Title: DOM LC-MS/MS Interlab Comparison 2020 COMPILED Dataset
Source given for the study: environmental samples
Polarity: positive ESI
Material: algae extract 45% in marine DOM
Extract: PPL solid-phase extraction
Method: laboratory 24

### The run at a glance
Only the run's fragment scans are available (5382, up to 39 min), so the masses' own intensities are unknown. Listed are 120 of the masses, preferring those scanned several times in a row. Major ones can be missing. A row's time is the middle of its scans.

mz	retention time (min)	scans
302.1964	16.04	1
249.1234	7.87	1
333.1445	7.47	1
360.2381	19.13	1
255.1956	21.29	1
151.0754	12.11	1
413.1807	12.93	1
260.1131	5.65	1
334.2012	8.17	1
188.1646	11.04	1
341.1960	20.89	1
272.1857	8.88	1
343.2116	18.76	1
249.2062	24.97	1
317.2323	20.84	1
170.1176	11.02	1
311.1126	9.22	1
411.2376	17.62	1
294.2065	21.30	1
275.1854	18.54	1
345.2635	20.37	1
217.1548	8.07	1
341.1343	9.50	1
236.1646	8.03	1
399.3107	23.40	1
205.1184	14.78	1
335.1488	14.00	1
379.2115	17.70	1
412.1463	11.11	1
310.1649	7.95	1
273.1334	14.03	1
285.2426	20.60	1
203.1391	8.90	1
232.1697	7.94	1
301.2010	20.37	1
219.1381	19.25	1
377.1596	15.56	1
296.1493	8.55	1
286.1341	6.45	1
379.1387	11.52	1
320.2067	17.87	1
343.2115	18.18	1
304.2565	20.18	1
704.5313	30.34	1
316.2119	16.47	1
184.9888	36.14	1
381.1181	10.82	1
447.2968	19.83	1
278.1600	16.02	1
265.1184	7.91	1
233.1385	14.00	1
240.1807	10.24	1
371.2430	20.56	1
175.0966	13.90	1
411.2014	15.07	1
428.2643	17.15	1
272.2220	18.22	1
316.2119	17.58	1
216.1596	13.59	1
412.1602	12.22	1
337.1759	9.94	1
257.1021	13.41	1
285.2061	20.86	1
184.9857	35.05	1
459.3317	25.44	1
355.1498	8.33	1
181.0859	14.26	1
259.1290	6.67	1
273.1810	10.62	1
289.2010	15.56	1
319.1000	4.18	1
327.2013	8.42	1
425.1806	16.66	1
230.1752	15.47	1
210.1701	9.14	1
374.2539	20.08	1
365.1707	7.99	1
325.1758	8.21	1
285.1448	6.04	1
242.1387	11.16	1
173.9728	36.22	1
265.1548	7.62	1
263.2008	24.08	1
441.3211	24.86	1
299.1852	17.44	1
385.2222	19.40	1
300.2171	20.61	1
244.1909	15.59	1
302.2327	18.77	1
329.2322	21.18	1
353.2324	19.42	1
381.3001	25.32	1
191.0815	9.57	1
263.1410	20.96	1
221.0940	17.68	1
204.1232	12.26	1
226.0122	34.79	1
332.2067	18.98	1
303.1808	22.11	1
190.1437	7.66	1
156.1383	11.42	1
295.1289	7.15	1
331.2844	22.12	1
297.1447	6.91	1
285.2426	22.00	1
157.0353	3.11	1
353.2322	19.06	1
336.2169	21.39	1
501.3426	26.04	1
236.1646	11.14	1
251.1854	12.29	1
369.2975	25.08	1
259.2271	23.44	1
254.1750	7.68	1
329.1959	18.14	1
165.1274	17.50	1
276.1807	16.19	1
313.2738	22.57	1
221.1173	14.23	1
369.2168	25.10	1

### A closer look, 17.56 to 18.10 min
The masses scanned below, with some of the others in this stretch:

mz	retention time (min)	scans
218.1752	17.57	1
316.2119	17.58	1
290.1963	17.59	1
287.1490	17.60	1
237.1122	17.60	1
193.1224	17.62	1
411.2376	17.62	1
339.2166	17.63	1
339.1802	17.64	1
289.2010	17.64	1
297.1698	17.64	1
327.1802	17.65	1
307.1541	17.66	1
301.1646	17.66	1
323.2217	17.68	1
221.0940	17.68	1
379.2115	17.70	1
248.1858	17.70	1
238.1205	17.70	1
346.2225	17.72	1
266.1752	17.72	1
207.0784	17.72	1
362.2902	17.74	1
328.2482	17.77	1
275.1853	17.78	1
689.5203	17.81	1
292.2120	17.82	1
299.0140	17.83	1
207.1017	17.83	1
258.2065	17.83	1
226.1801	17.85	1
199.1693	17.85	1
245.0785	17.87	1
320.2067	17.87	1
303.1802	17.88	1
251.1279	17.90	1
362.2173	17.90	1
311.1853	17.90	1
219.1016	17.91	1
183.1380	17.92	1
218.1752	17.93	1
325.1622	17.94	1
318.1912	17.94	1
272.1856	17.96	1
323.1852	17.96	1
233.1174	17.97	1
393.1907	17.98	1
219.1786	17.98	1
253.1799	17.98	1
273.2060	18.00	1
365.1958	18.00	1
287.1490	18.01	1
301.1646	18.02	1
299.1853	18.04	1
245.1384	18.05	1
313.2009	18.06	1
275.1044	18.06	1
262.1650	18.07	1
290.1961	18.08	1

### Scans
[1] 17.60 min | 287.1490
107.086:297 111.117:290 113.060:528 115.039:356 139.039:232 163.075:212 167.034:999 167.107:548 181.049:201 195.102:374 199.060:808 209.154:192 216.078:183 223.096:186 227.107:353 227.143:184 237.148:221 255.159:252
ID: Likely formula C14H22O6 ([M+H]+, ion C14H23O6+).
Fragment ions:
  107.086 = C8H11+
  111.117 = C8H15+
  113.060 = C6H9O2+
  115.039 = C5H7O3+
  139.039 = C7H7O3+
  167.107 = C10H15O2+
  195.102 = C11H15O3+ loss of C3H8O3
  199.060 = C9H11O5+ loss of C5H12O
  209.154 = C13H21O2+ loss of CH2O4
  223.096 = C12H15O4+

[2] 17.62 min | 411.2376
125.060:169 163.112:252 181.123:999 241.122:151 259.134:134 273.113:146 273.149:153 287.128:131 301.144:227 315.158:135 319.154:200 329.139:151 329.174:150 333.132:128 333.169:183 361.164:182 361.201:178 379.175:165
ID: Likely formula C22H34O7 ([M+H]+, ion C22H35O7+).
Fragment ions:
  125.060 = C7H9O2+
  163.112 = C11H15O+
  181.123 = C11H17O2+
  315.158 = C19H23O4+
  329.174 = C20H25O4+
  361.201 = C21H29O5+

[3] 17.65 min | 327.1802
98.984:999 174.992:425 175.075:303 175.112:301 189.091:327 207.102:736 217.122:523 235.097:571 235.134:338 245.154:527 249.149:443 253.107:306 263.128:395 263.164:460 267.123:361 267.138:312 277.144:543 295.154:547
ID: Tentative composition C17H27O6+.
Fragment ions:
  175.075 = C11H11O2+
  175.112 = C12H15O+
  207.102 = C12H15O3+
  217.122 = C14H17O2+
  235.134 = C14H19O3+ loss of C3H8O3
  245.154 = C16H21O2+
  249.149 = C15H21O3+ loss of C2H6O3
  253.107 = C13H17O5+ loss of C4H10O
  263.128 = C15H19O4+
  263.164 = C16H23O3+ loss of CH2O2 + H2O
  267.123 = C14H19O5+ loss of C3H8O
  277.144 = C16H21O4+
  295.154 = C16H23O5+ loss of CH4O

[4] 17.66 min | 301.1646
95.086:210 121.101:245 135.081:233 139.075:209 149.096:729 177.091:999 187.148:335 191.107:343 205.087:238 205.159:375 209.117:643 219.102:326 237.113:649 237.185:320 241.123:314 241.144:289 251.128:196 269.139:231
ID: Likely formula C15H24O6 ([M+H]+, ion C15H25O6+). A better scan would help confirm this.
Fragment ions:
  95.086 = C7H11+
  121.101 = C9H13+
  135.081 = C9H11O+
  139.075 = C8H11O2+
  149.096 = C10H13O+
  187.148 = C14H19+
  191.107 = C12H15O2+
  205.087 = C12H13O3+
  205.159 = C14H21O+ loss of CH4O5
  209.117 = C12H17O3+ loss of C3H8O3
  219.102 = C13H15O3+
  237.113 = C13H17O4+
  241.144 = C13H21O4+ loss of C2H4O2
  251.128 = C14H19O4+
  269.139 = C14H21O5+ loss of CH4O

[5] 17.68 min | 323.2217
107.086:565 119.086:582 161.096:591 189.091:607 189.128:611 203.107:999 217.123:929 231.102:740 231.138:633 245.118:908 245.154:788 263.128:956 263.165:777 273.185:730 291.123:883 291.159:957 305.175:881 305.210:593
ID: Tentative composition C19H31O4+.

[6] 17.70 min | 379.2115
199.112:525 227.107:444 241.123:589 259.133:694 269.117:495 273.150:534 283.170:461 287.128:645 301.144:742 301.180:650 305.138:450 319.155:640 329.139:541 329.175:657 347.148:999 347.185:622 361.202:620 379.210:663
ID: Likely formula C21H30O6 ([M+H]+, ion C21H31O6+).
Fragment ions:
  199.112 = C14H15O+
  259.133 = C16H19O3+
  273.150 = C17H21O3+
  283.170 = C19H23O2+
  301.144 = C18H21O4+
  301.180 = C19H25O3+ loss of C2H6O3
  305.138 = C17H21O5+ loss of C4H10O
  319.155 = C18H23O5+ loss of C3H8O
  329.175 = C20H25O4+
  347.185 = C20H27O5+ loss of CH4O
  361.202 = C21H29O5+ loss of H2O
  379.210 = C21H31O6+ (precursor)

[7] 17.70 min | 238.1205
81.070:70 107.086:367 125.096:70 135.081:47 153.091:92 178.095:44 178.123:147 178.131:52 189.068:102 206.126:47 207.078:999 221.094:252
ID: Tentative composition C10H21ClNO3+. Another ion of the same compound would help confirm this.
Fragment ions:
  81.070 = C6H9+
  107.086 = C8H11+
  125.096 = C8H13O+
  189.068 = C9H14ClO2+
  207.078 = C9H16ClO3+ loss of CH5N
  221.094 = C10H18ClO3+ loss of NH3

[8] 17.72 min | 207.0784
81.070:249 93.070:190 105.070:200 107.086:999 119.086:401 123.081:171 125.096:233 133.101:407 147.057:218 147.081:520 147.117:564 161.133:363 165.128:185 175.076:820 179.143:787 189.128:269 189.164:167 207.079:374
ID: Tentative composition C9H16ClO3+. May be an in-source fragment.

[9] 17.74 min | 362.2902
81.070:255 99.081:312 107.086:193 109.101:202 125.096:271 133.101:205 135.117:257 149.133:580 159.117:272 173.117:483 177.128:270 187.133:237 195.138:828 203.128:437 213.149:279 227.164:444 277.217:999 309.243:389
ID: Likely formula C19H36O5 ([M+NH4]+, ion C19H40NO5+). Likely class: Fatty Acyls.
Fragment ions:
  81.070 = C6H9+
  99.081 = C6H11O+
  107.086 = C8H11+
  109.101 = C8H13+
  125.096 = C8H13O+
  133.101 = C10H13+
  135.117 = C10H15+
  149.133 = C11H17+
  159.117 = C12H15+
  173.117 = C9H17O3+
  177.128 = C12H17O+
  187.133 = C10H19O3+
  195.138 = C12H19O2+
  203.128 = C10H19O4+
  277.217 = C18H29O2+
  309.243 = C19H33O3+ loss of 2 H2O + NH3

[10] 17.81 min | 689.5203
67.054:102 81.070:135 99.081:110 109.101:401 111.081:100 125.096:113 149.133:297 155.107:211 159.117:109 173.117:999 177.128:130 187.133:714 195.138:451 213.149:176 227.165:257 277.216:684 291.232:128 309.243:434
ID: Elutes with scan 9, and the two masses fit one molecule, C19H36O5, as [M+NH4]+ there and [2M+H]+ here. That would make the ion C38H73O10+.
Fragment ions:
  67.054 = C5H7+
  81.070 = C6H9+
  99.081 = C6H11O+
  109.101 = C8H13+
  111.081 = C7H11O+
  125.096 = C8H13O+
  149.133 = C11H17+
  155.107 = C9H15O2+
  159.117 = C12H15+
  173.117 = C9H17O3+
  177.128 = C12H17O+
  187.133 = C10H19O3+
  195.138 = C12H19O2+
  213.149 = C12H21O3+
  227.165 = C13H23O3+
  277.216 = C18H29O2+
  291.232 = C19H31O2+
  309.243 = C19H33O3+

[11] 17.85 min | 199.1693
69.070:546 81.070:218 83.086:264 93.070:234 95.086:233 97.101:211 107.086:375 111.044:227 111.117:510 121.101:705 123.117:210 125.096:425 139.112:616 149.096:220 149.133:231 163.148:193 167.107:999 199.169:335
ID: Likely formula C12H22O2 ([M+H]+, ion C12H23O2+).
Fragment ions:
  69.070 = C5H9+
  81.070 = C6H9+
  83.086 = C6H11+
  93.070 = C7H9+
  95.086 = C7H11+
  97.101 = C7H13+
  107.086 = C8H11+
  111.117 = C8H15+ loss of C4H8O2
  121.101 = C9H13+
  123.117 = C9H15+ loss of C3H8O2
  125.096 = C8H13O+ loss of C4H10O
  139.112 = C9H15O+ loss of C3H8O
  149.133 = C11H17+
  163.148 = C12H19+ loss of 2 H2O
  199.169 = C12H23O2+ (precursor)

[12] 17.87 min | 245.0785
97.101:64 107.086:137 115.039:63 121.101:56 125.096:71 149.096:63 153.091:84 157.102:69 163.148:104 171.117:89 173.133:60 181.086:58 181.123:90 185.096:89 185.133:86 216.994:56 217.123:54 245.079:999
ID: Tentative composition C12H14NaO4+. A better scan would help confirm this.

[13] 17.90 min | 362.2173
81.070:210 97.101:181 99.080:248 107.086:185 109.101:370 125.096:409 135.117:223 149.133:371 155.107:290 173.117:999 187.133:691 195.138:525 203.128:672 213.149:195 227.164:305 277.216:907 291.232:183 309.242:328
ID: Tentative composition C17H32NO7+. The call may need more than this one scan.
Fragment ions:
  81.070 = C6H9+
  97.101 = C7H13+
  99.080 = C6H11O+
  107.086 = C8H11+
  109.101 = C8H13+
  125.096 = C8H13O+
  135.117 = C10H15+
  149.133 = C11H17+
  155.107 = C9H15O2+
  173.117 = C9H17O3+
  187.133 = C10H19O3+
  195.138 = C12H19O2+
  203.128 = C10H19O4+
  213.149 = C12H21O3+
  227.164 = C13H23O3+

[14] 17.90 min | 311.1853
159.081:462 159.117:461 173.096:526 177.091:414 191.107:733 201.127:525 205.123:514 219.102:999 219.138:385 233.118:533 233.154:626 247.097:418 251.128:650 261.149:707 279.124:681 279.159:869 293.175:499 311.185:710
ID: Likely formula C17H26O5 ([M+H]+, ion C17H27O5+).
Fragment ions:
  159.081 = C11H11O+
  159.117 = C12H15+
  177.091 = C11H13O2+
  191.107 = C12H15O2+
  201.127 = C14H17O+
  205.123 = C13H17O2+
  219.138 = C14H19O2+ loss of C3H8O3
  233.118 = C14H17O3+
  233.154 = C15H21O2+ loss of C2H6O3
  251.128 = C14H19O4+ loss of C3H8O
  261.149 = C16H21O3+
  279.159 = C16H23O4+ loss of CH4O
  293.175 = C17H25O4+ loss of H2O
  311.185 = C17H27O5+ (precursor)

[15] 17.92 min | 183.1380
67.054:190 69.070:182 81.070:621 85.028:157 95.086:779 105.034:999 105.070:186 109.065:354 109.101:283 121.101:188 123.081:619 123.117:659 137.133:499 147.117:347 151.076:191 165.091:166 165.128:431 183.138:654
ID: Likely formula C11H18O2 ([M+H]+, ion C11H19O2+).
Fragment ions:
  67.054 = C5H7+
  69.070 = C5H9+
  81.070 = C6H9+
  85.028 = C4H5O2+ loss of C7H14
  95.086 = C7H11+ loss of C4H8O2
  105.070 = C8H9+
  109.065 = C7H9O+ loss of C4H10O
  109.101 = C8H13+ loss of C3H6O2
  121.101 = C9H13+ loss of C2H6O2
  123.081 = C8H11O+ loss of C3H8O
  123.117 = C9H15+ loss of C2H4O2
  137.133 = C10H17+ loss of CH2O2
  147.117 = C11H15+ loss of 2 H2O
  165.128 = C11H17O+ loss of H2O
  183.138 = C11H19O2+ (precursor)
Possible structures for C11H18O2 [M+H]+ (probability):
  geranyl formate, CC(C)=CCCC(C)=CCOC=O (0.07)
  6-(3-hexenyl)tetrahydro-2H-pyran-2-one, CCC=CCCC1CCCC(=O)O1 (0.07)
  none of these (0.86)

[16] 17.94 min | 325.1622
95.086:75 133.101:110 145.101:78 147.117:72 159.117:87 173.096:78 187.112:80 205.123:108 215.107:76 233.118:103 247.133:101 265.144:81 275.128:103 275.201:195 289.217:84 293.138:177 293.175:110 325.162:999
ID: Likely formula C15H26O6 ([M+Na]+, ion C15H26NaO6+). Another ion of the same compound would help confirm this.
Fragment ions:
  95.086 = C7H11+
  133.101 = C10H13+
  145.101 = C11H13+
  147.117 = C11H15+
  159.117 = C12H15+
  173.096 = C12H13O+
  187.112 = C13H15O+
  205.123 = C13H17O2+
  215.107 = C14H15O2+
  233.118 = C14H17O3+
  247.133 = C15H19O3+
  265.144 = C15H21O4+
  325.162 = C15H26NaO6+ (precursor)

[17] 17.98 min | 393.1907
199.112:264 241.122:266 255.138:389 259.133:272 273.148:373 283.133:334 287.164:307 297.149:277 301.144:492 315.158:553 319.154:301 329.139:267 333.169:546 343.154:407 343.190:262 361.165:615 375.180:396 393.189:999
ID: Likely formula C21H28O7 ([M+H]+, ion C21H29O7+).
Fragment ions:
  199.112 = C14H15O+
  241.122 = C16H17O2+
  255.138 = C17H19O2+
  259.133 = C16H19O3+
  273.148 = C17H21O3+
  283.133 = C18H19O3+
  287.164 = C18H23O3+
  297.149 = C19H21O3+
  301.144 = C18H21O4+ loss of C3H8O3
  319.154 = C18H23O5+ loss of C3H6O2
  329.139 = C19H21O5+
  333.169 = C19H25O5+ loss of C2H4O2
  343.154 = C20H23O5+
  361.165 = C20H25O6+ loss of CH4O
  375.180 = C21H27O6+ loss of H2O
  393.189 = C21H29O7+ (precursor)

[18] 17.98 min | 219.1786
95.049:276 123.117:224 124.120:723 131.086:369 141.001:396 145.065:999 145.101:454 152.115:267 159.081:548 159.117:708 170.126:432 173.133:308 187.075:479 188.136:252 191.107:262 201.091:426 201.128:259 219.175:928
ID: Composition C11H24NO3+; not identified further. The selected precursor is its M+1 isotope peak.

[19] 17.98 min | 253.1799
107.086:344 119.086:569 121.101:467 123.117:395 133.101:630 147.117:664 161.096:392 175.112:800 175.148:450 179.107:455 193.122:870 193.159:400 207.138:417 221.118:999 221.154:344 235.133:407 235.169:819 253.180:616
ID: Likely formula C15H24O3 ([M+H]+, ion C15H25O3+).
Fragment ions:
  107.086 = C8H11+
  119.086 = C9H11+
  121.101 = C9H13+
  123.117 = C9H15+
  133.101 = C10H13+
  147.117 = C11H15+
  175.112 = C12H15O+
  175.148 = C13H19+ loss of C2H6O3
  179.107 = C11H15O2+ loss of C4H10O
  193.122 = C12H17O2+ loss of C3H8O
  193.159 = C13H21O+ loss of C2H4O2
  207.138 = C13H19O2+ loss of C2H6O
  221.154 = C14H21O2+ loss of CH4O
  235.169 = C15H23O2+ loss of H2O
  253.180 = C15H25O3+ (precursor)

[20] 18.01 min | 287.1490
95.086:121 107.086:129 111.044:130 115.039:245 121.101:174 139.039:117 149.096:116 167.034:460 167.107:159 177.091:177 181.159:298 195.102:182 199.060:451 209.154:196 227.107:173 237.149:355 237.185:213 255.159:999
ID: Likely formula C14H22O6 ([M+H]+, ion C14H23O6+).
Fragment ions:
  95.086 = C7H11+
  107.086 = C8H11+
  111.044 = C6H7O2+
  115.039 = C5H7O3+
  121.101 = C9H13+
  139.039 = C7H7O3+
  149.096 = C10H13O+
  167.107 = C10H15O2+
  177.091 = C11H13O2+
  181.159 = C12H21O+
  195.102 = C11H15O3+ loss of C3H8O3
  199.060 = C9H11O5+ loss of C5H12O
  209.154 = C13H21O2+ loss of CH2O4

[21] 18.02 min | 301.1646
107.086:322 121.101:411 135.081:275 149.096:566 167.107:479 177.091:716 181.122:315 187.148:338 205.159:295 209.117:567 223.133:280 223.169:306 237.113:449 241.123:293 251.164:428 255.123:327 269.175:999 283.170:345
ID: Tentative composition C15H25O6+.
Fragment ions:
  107.086 = C8H11+
  121.101 = C9H13+
  135.081 = C9H11O+
  149.096 = C10H13O+
  167.107 = C10H15O2+
  181.122 = C11H17O2+
  187.148 = C14H19+
  205.159 = C14H21O+ loss of CH4O5
  209.117 = C12H17O3+ loss of C3H8O3
  223.133 = C13H19O3+ loss of C2H6O3
  223.169 = C14H23O2+ loss of CH2O4
  237.113 = C13H17O4+
  255.123 = C13H19O5+ loss of C2H6O

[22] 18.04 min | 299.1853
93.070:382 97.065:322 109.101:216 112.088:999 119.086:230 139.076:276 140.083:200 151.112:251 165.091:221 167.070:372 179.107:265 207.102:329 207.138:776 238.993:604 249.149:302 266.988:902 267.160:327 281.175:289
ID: [M+H]+ of C16H26O5; best candidate, uncertain: Artemether, COC1OC2OC3(C)CCC4C(C)CCC(C1C)C24OO3. Likely class: Prenol lipids.
Fragment ions:
  93.070 = C7H9+
  97.065 = C6H9O+
  109.101 = C8H13+
  119.086 = C9H11+
  139.076 = C8H11O2+
  151.112 = C10H15O+
  165.091 = C10H13O2+
  167.070 = C9H11O3+
  179.107 = C11H15O2+
  207.138 = C13H19O2+ loss of C3H8O3
  249.149 = C15H21O3+
  267.160 = C15H23O4+ loss of CH4O
  281.175 = C16H25O4+ loss of H2O
Possible structures for C16H26O5 [M+H]+ (probability):
  Artemether, COC1OC2OC3(C)CCC4C(C)CCC(C1C)C24OO3 (0.56)
  COC1OC(OC(C)=O)C23OCCC2C(C)CCC3C1C (0.09)
  COC1OC2OC3(C)OC24C(CC3O)C(C)CCC4C1C (0.04)
  none of these (0.31)

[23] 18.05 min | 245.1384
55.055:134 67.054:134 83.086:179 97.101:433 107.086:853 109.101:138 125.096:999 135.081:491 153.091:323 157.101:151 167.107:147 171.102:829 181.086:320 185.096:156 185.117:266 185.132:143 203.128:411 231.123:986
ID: Likely formula C12H20O5 ([M+H]+, ion C12H21O5+).
Fragment ions:
  55.055 = C4H7+
  67.054 = C5H7+
  83.086 = C6H11+
  97.101 = C7H13+
  107.086 = C8H11+
  109.101 = C8H13+
  125.096 = C8H13O+
  135.081 = C9H11O+
  153.091 = C9H13O2+ loss of C3H8O3
  167.107 = C10H15O2+ loss of C2H6O3
  171.102 = C9H15O3+ loss of C3H6O2
  181.086 = C10H13O3+
  185.117 = C10H17O3+ loss of C2H4O2
  203.128 = C10H19O4+ loss of C2H2O
  231.123 = C11H19O5+ loss of CH2
Possible structures for C12H20O5 [M+H]+ (probability):
  COC(=O)CCCCCCCC(=O)C(=O)OC (in silico) (0.19)
  none of these (0.81)

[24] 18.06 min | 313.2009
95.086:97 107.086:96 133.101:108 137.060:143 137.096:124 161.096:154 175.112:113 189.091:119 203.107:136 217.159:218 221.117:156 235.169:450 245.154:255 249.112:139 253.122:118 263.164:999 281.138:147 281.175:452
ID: Likely formula C17H28O5 ([M+H]+, ion C17H29O5+).
Fragment ions:
  95.086 = C7H11+
  107.086 = C8H11+
  133.101 = C10H13+
  137.060 = C8H9O2+
  137.096 = C9H13O+
  161.096 = C11H13O+
  217.159 = C15H21O+
  235.169 = C15H23O2+ loss of C2H6O3
  245.154 = C16H21O2+
  263.164 = C16H23O3+
  281.175 = C16H25O4+ loss of CH4O

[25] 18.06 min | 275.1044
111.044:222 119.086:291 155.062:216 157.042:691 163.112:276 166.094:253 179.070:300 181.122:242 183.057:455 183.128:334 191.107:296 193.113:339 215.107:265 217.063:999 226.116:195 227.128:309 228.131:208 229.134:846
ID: Probably not a sample metabolite as such: calcium adduct ion, CaC11H20N2O2Na+.

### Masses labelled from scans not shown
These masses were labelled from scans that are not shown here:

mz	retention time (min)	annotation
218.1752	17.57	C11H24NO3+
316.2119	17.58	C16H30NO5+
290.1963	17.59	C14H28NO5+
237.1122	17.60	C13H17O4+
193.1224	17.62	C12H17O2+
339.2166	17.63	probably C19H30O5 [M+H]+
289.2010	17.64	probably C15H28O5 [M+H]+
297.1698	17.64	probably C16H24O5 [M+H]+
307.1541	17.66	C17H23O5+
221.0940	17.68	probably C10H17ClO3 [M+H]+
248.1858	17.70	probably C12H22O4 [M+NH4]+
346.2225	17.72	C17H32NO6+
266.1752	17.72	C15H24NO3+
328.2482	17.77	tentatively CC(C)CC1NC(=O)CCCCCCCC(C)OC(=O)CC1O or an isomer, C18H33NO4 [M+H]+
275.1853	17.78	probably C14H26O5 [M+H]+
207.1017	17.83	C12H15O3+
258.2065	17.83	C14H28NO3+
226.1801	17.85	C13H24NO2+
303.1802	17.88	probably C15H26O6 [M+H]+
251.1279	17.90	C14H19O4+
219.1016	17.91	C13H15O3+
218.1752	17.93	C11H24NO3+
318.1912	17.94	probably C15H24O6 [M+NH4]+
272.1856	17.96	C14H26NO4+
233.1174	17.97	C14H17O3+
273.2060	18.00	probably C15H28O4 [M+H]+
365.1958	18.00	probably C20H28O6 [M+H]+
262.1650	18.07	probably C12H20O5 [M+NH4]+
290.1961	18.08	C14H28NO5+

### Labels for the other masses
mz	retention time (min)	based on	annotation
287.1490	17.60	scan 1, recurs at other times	probably C14H22O6 [M+H]+ (perhaps background, or a peak's tail)
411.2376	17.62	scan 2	probably C22H34O7 [M+H]+
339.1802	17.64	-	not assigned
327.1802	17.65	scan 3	tentatively C17H27O6+
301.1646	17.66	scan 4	probably C15H24O6 [M+H]+
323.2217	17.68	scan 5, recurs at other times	tentatively C19H31O4+ (perhaps background, or a peak's tail)
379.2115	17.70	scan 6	probably C21H30O6 [M+H]+
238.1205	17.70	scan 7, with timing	probably [M+NH4]+ of the molecule that gives 221.0940 (C10H17ClO3)
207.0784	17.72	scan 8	tentatively C9H16ClO3+
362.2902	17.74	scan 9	probably C19H36O5 [M+NH4]+
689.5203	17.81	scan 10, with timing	probably [2M+H]+ of the molecule that gives 362.2902 (C19H36O5)
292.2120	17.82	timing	probably [M+NH4]+ of the molecule that gives 275.1853 (C14H26O5)
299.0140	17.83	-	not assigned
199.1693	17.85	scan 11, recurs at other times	probably C12H22O2 [M+H]+ (perhaps background, or a peak's tail)
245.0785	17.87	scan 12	tentatively C12H14NaO4+
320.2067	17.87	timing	probably [M+NH4]+ of the molecule that gives 303.1802 (C15H26O6)
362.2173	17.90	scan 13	tentatively C17H32NO7+
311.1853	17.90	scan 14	probably C17H26O5 [M+H]+
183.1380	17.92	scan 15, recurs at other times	probably C11H18O2 [M+H]+ (perhaps background, or a peak's tail)
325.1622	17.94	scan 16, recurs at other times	probably C15H26O6 [M+Na]+ (perhaps background, or a peak's tail)
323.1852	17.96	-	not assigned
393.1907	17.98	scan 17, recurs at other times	probably C21H28O7 [M+H]+ (perhaps background, or a peak's tail)
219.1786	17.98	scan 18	perhaps an isotope peak of C11H24NO3+
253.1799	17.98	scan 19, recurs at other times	probably C15H24O3 [M+H]+ (perhaps background, or a peak's tail)
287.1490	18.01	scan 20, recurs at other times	probably C14H22O6 [M+H]+ (perhaps background, or a peak's tail)
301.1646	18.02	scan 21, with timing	probably [M+H]+ of the molecule that gives 318.1912 (C15H24O6)
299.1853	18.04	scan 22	tentatively Artemether, C16H26O5 [M+H]+
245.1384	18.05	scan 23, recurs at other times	probably C12H20O5 [M+H]+ (perhaps background, or a peak's tail)
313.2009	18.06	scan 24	probably C17H28O5 [M+H]+
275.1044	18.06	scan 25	probably a calcium adduct ion

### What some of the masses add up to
- At 17.68 min, 2 masses probably come from one molecule, C10H17ClO3: 221.0940 [M+H]+ and 238.1205 [M+NH4]+.
- At 17.74 min, 2 masses probably come from one molecule, C19H36O5: 362.2902 [M+NH4]+ and 689.5203 [2M+H]+.
- At 17.78 min, 2 masses probably come from one molecule, C14H26O5: 275.1853 [M+H]+ and 292.2120 [M+NH4]+.
- At 17.88 min, 2 masses probably come from one molecule, C15H26O6: 303.1802 [M+H]+ and 320.2067 [M+NH4]+.
- At 17.94 min, 2 masses probably come from one molecule, C15H24O6: 318.1912 [M+NH4]+ and 301.1646 [M+H]+.